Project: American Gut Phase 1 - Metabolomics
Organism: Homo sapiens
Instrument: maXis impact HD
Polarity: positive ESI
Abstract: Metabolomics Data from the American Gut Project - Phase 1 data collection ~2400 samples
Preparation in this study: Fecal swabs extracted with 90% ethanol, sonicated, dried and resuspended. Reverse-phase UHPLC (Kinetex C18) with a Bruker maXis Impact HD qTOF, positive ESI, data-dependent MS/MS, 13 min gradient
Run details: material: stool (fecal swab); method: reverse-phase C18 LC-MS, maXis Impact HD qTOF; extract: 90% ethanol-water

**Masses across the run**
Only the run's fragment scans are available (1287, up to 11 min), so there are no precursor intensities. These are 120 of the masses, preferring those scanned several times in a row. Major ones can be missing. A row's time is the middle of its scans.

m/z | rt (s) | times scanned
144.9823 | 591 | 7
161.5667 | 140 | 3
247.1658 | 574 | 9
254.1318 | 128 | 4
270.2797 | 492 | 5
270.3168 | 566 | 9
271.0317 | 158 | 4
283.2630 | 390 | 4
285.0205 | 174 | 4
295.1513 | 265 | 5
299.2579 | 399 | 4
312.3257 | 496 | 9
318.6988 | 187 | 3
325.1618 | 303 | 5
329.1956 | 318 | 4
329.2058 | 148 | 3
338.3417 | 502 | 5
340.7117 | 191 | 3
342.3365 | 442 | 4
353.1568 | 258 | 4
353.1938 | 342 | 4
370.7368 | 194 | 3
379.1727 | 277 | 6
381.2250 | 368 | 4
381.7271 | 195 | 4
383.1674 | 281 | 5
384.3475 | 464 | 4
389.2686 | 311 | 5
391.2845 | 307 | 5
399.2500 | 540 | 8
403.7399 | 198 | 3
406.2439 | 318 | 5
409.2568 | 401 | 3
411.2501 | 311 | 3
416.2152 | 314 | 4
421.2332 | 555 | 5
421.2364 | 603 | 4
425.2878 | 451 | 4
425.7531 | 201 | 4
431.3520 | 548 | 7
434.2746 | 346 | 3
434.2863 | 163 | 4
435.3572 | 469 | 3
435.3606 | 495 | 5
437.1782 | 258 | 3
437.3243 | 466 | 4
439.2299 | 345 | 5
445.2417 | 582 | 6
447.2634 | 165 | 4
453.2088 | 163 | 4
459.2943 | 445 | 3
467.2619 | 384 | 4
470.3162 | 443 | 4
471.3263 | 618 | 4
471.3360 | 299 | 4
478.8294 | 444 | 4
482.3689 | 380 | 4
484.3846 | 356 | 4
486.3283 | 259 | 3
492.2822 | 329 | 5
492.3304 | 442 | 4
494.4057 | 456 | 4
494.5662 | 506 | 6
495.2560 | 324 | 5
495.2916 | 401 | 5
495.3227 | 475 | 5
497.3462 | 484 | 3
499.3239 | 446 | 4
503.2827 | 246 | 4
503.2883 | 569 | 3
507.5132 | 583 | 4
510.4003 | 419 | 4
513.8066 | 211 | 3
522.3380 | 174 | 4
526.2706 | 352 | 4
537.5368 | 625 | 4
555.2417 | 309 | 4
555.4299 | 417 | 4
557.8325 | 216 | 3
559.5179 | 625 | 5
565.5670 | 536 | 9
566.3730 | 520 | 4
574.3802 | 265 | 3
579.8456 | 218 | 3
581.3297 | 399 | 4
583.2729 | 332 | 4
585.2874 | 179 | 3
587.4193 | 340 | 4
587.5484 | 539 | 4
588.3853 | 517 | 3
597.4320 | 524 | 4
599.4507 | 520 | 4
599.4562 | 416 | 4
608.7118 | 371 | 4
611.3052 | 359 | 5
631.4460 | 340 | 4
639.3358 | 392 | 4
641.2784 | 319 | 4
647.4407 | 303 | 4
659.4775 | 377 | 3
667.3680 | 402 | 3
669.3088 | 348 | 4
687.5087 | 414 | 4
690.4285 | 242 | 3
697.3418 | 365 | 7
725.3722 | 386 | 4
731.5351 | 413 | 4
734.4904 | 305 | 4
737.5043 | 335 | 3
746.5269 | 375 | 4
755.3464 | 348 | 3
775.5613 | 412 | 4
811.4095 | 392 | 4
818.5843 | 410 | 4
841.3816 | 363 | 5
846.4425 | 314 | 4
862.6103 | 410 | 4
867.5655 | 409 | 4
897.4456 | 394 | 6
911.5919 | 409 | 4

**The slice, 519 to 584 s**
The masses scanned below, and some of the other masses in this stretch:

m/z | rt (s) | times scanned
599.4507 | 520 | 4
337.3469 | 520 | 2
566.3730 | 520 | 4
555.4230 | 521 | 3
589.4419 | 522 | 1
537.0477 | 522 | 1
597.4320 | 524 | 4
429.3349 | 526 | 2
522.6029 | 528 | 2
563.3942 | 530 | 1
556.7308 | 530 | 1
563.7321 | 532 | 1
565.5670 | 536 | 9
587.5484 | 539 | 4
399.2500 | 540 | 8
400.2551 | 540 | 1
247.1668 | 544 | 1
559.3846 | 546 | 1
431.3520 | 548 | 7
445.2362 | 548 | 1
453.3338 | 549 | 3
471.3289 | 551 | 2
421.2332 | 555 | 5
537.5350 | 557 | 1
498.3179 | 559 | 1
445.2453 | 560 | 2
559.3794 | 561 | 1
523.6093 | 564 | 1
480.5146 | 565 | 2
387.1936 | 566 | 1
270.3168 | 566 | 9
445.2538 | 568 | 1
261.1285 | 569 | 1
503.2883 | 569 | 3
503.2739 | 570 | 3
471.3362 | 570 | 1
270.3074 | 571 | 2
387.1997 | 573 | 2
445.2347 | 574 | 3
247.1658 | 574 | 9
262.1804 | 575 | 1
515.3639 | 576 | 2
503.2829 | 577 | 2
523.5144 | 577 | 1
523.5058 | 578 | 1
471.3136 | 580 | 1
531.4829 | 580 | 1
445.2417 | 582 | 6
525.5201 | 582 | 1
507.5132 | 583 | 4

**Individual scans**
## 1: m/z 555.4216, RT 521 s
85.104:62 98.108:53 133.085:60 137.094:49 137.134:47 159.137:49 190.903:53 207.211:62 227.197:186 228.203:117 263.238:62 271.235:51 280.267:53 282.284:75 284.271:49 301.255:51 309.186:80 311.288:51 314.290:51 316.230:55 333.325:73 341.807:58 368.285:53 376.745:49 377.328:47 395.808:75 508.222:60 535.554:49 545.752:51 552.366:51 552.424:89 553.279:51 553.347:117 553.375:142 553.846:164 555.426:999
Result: Tentative composition C30H60NaO7+. A better scan would help confirm this.

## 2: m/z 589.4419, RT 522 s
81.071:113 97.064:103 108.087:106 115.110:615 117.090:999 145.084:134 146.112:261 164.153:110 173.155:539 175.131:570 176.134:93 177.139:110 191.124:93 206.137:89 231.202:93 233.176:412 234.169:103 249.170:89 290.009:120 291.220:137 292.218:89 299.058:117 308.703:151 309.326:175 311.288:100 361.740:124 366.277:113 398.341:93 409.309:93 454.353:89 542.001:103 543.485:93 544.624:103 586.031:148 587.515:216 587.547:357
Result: Tentative composition C36H61O6+. A better scan would help confirm this.

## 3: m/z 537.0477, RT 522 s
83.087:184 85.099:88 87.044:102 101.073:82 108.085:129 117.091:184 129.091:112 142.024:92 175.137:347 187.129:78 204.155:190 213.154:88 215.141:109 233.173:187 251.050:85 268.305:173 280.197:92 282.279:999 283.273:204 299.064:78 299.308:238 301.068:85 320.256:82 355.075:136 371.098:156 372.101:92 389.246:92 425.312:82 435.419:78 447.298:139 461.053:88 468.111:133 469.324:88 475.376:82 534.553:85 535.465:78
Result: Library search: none. Formula: undetermined. By mass alone: 117.091 C6H13O2+, 87.044 C4H7O2+.

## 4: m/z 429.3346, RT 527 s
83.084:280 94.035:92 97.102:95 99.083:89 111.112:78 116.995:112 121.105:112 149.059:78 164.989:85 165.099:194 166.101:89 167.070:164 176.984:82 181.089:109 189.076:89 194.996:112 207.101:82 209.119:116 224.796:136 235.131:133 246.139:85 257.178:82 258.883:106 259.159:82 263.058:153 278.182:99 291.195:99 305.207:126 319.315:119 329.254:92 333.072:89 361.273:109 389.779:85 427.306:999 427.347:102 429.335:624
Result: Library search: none. Formula: undetermined. Mass differences fit C5H8 to 361.273. By mass alone: 97.102 C7H13+.

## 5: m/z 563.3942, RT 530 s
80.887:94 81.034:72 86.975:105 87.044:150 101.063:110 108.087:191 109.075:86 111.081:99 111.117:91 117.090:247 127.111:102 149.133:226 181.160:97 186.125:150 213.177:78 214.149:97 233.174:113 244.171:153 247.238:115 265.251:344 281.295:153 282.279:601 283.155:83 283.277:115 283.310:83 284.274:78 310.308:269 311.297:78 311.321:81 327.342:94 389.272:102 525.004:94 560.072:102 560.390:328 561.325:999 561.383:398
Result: Tentative composition C33H55O7+. A better scan would help confirm this. Some main peaks are unassigned, so the spectrum may be mixed.

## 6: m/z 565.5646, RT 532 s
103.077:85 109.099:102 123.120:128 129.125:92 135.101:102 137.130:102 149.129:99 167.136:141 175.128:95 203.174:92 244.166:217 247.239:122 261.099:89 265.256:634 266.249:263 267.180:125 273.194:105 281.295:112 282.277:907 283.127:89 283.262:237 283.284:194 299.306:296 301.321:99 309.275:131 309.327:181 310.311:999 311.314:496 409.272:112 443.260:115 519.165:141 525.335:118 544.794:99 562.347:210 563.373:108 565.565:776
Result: Ion formula C36H73N2O2+; adduct and structure open. A better scan would help confirm this.

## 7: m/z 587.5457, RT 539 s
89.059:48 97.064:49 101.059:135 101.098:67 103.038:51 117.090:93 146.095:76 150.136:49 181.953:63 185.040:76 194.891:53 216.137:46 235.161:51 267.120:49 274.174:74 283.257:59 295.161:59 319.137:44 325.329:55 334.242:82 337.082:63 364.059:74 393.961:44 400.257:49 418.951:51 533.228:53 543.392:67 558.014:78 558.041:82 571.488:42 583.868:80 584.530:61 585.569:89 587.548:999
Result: Tentative composition C36H72N2NaO2+. This ion alone may not settle the call.

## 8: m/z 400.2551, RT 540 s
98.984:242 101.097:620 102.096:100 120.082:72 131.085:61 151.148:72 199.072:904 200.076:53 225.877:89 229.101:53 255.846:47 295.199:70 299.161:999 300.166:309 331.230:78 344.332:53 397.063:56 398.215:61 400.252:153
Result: [M+H]+ of C18H39O7P, probably Tri(butoxyethyl)phosphate, CCCCOCCOP(=O)(OCCOCCCC)OCCOCCCC. The selected precursor is its M+1 isotope peak. Confidence 0.84.

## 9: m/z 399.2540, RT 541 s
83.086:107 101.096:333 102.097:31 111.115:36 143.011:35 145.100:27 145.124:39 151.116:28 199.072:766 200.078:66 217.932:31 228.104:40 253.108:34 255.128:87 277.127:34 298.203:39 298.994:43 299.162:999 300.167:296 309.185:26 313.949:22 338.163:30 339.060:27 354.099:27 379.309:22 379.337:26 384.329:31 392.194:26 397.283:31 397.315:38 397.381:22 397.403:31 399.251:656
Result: [M+H]+ of C18H39O7P; best candidate, uncertain: Tri(butoxyethyl)phosphate, CCCCOCCOP(=O)(OCCOCCCC)OCCOCCCC. Confidence 0.65.
Fragment ions: 399.251 C18H40O7P+ (precursor) | 299.162 C12H28O6P+ | 199.072 C6H16O5P+ | 101.096 C6H13O+ | 83.086 C6H11+
Possible structures for C18H39O7P [M+H]+ (probability): Tri(butoxyethyl)phosphate, CCCCOCCOP(=O)(OCCOCCCC)OCCOCCCC 65% | tris[2-(2-methylpropoxy)ethyl] phosphate, CC(C)COCCOP(=O)(OCCOCC(C)C)OCCOCC(C)C 3% | other 32%

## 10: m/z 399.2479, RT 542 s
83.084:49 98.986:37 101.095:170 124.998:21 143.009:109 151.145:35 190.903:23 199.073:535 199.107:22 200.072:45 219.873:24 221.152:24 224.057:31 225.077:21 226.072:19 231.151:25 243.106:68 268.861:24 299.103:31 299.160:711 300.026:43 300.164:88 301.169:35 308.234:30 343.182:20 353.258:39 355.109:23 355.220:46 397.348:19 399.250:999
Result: [M+H]+ of C18H39O7P, probably Tri(butoxyethyl)phosphate, CCCCOCCOP(=O)(OCCOCCCC)OCCOCCCC. A better scan would help confirm this. Confidence 0.79.
Fragment ions: 399.250 C18H40O7P+ (precursor) | 299.160 C12H28O6P+ (piece *OP(=O)(OCCOCCCC)OCCOCCCC) | 199.073 C6H16O5P+ | 143.009 C2H8O5P+ | 101.095 C6H13O+ (piece *CCOCCCC)
Possible structures for C18H39O7P [M+H]+ (probability): Tri(butoxyethyl)phosphate, CCCCOCCOP(=O)(OCCOCCCC)OCCOCCCC 79% | other 21%

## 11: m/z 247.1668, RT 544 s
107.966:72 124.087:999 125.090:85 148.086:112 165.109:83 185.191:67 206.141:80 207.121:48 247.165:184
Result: Tentative composition C11H23N2O4+. A better scan would help confirm this. Confidence 0.75.

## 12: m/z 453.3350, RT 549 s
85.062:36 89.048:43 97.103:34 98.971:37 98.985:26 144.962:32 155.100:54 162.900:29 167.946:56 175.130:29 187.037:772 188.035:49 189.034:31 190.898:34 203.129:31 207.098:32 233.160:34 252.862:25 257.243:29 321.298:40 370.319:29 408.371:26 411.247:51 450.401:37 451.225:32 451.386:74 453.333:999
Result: Tentative composition C30H45O3+. A better scan would help confirm this.

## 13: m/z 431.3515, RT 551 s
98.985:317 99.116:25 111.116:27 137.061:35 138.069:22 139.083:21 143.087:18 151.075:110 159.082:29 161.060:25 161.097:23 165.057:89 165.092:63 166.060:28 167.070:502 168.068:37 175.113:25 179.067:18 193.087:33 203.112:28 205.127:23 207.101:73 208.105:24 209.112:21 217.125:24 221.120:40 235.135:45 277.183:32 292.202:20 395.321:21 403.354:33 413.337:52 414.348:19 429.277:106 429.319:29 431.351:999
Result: Tentative composition C28H47O3+. A better scan would help confirm this. Confidence 0.88.
Fragment ions: 431.351 C28H47O3+ (precursor) | 207.101 C12H15O3+ | 167.070 C9H11O3+ | 165.092 C10H13O2+ | 161.097 C11H13O+ | 161.060 C10H9O2+ | 151.075 C9H11O2+ | 111.116 C8H15+ | 99.116 C7H15+

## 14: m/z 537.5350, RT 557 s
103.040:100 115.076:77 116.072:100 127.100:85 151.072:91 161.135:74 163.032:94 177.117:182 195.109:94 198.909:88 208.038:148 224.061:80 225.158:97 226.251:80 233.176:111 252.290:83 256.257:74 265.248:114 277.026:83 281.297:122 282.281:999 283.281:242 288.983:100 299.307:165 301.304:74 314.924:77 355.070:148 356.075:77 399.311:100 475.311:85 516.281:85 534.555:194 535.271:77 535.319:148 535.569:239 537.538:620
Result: Tentative composition C34H69N2O2+.

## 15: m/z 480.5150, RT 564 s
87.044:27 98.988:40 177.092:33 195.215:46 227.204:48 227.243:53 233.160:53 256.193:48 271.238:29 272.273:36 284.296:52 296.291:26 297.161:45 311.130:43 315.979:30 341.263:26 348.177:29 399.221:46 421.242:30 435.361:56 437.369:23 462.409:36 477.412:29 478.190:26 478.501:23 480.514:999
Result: Tentative composition C32H66NO+. A better scan would help confirm this.

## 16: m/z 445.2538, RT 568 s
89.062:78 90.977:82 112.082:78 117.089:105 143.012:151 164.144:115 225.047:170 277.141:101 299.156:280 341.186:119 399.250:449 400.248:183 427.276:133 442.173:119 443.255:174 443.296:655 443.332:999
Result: Tentative composition C33H33O+. Possibly formed in the source.

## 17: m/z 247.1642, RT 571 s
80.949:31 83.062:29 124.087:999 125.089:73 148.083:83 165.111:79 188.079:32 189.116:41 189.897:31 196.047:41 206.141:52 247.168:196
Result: Tentative composition C11H23N2O4+. A better scan would help confirm this. Confidence 0.74.
Fragment ions: 247.168 C11H23N2O4+ (precursor) | 165.111 C7H17O4+ (loss of C4H6N2)

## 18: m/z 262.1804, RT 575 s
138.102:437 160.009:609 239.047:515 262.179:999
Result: Tentative composition C16H24NO2+.

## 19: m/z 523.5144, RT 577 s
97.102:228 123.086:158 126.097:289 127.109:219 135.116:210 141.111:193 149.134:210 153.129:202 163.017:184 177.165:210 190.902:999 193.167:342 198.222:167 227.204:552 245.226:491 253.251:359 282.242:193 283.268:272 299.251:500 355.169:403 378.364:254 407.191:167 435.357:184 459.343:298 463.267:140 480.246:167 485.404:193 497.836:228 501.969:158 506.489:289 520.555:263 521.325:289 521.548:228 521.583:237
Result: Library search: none. Formula: undetermined. Mass differences fit NH3 to 506.489. By mass alone: 135.116 C10H15+, 97.102 C7H13+.

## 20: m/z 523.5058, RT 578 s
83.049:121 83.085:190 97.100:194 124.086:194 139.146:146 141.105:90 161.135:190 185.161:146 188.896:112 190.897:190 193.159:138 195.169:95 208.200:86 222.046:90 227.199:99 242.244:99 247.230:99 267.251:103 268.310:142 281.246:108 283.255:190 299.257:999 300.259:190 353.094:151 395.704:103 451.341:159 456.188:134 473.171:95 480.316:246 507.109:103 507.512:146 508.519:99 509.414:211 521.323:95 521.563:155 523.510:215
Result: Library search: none. Formula candidates: C34H67O3+, score 0.13. By mass alone: 124.086 C6H10N3+, 97.100 C7H13+, 83.085 C6H11+.

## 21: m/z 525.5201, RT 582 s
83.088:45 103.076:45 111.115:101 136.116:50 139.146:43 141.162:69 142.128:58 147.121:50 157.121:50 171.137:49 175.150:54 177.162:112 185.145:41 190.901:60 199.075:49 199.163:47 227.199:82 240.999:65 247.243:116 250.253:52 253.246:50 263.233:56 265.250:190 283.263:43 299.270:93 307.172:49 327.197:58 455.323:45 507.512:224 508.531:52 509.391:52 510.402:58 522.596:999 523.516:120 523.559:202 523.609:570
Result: Tentative composition C34H69O3+. A better scan would help confirm this. Some main peaks are unassigned, so the spectrum may be mixed.

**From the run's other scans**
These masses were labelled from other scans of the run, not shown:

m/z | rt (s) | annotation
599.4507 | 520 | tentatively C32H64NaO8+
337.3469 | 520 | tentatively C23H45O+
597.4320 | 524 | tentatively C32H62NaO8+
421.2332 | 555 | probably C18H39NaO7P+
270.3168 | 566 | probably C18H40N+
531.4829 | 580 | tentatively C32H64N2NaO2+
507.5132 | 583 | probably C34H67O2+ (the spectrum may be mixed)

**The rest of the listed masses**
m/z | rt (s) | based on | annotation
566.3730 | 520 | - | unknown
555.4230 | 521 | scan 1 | tentatively C30H60NaO7+
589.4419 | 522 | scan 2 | tentatively C36H61O6+
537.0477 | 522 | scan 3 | unknown
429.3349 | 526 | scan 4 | unknown
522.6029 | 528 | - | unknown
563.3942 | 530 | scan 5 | tentatively C33H55O7+ (the spectrum may be mixed)
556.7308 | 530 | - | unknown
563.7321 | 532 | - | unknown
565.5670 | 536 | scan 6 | probably C36H73N2O2+
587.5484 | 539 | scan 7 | tentatively C36H72N2NaO2+
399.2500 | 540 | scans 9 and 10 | likely Tri(butoxyethyl)phosphate, C18H39O7P [M+H]+, usually a lab contaminant
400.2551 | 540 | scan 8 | perhaps an isotope peak of C18H40O7P+
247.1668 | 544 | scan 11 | tentatively C11H23N2O4+
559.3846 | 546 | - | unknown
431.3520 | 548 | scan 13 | tentatively C28H47O3+
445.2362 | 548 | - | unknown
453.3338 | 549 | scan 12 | tentatively C30H45O3+
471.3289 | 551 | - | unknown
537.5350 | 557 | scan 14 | tentatively C34H69N2O2+
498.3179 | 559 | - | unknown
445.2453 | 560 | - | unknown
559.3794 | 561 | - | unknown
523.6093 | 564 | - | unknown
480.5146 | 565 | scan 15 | tentatively C32H66NO+
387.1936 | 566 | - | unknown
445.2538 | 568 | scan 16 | tentatively C33H33O+
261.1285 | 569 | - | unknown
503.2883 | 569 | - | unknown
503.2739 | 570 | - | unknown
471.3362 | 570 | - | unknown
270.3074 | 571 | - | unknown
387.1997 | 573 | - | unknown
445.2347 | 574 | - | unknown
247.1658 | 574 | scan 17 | tentatively C11H23N2O4+
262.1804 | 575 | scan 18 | tentatively C16H24NO2+
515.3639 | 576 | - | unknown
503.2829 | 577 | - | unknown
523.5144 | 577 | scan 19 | unknown
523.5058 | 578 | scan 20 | unknown
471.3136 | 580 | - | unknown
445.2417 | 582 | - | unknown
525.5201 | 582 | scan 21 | tentatively C34H69O3+ (the spectrum may be mixed)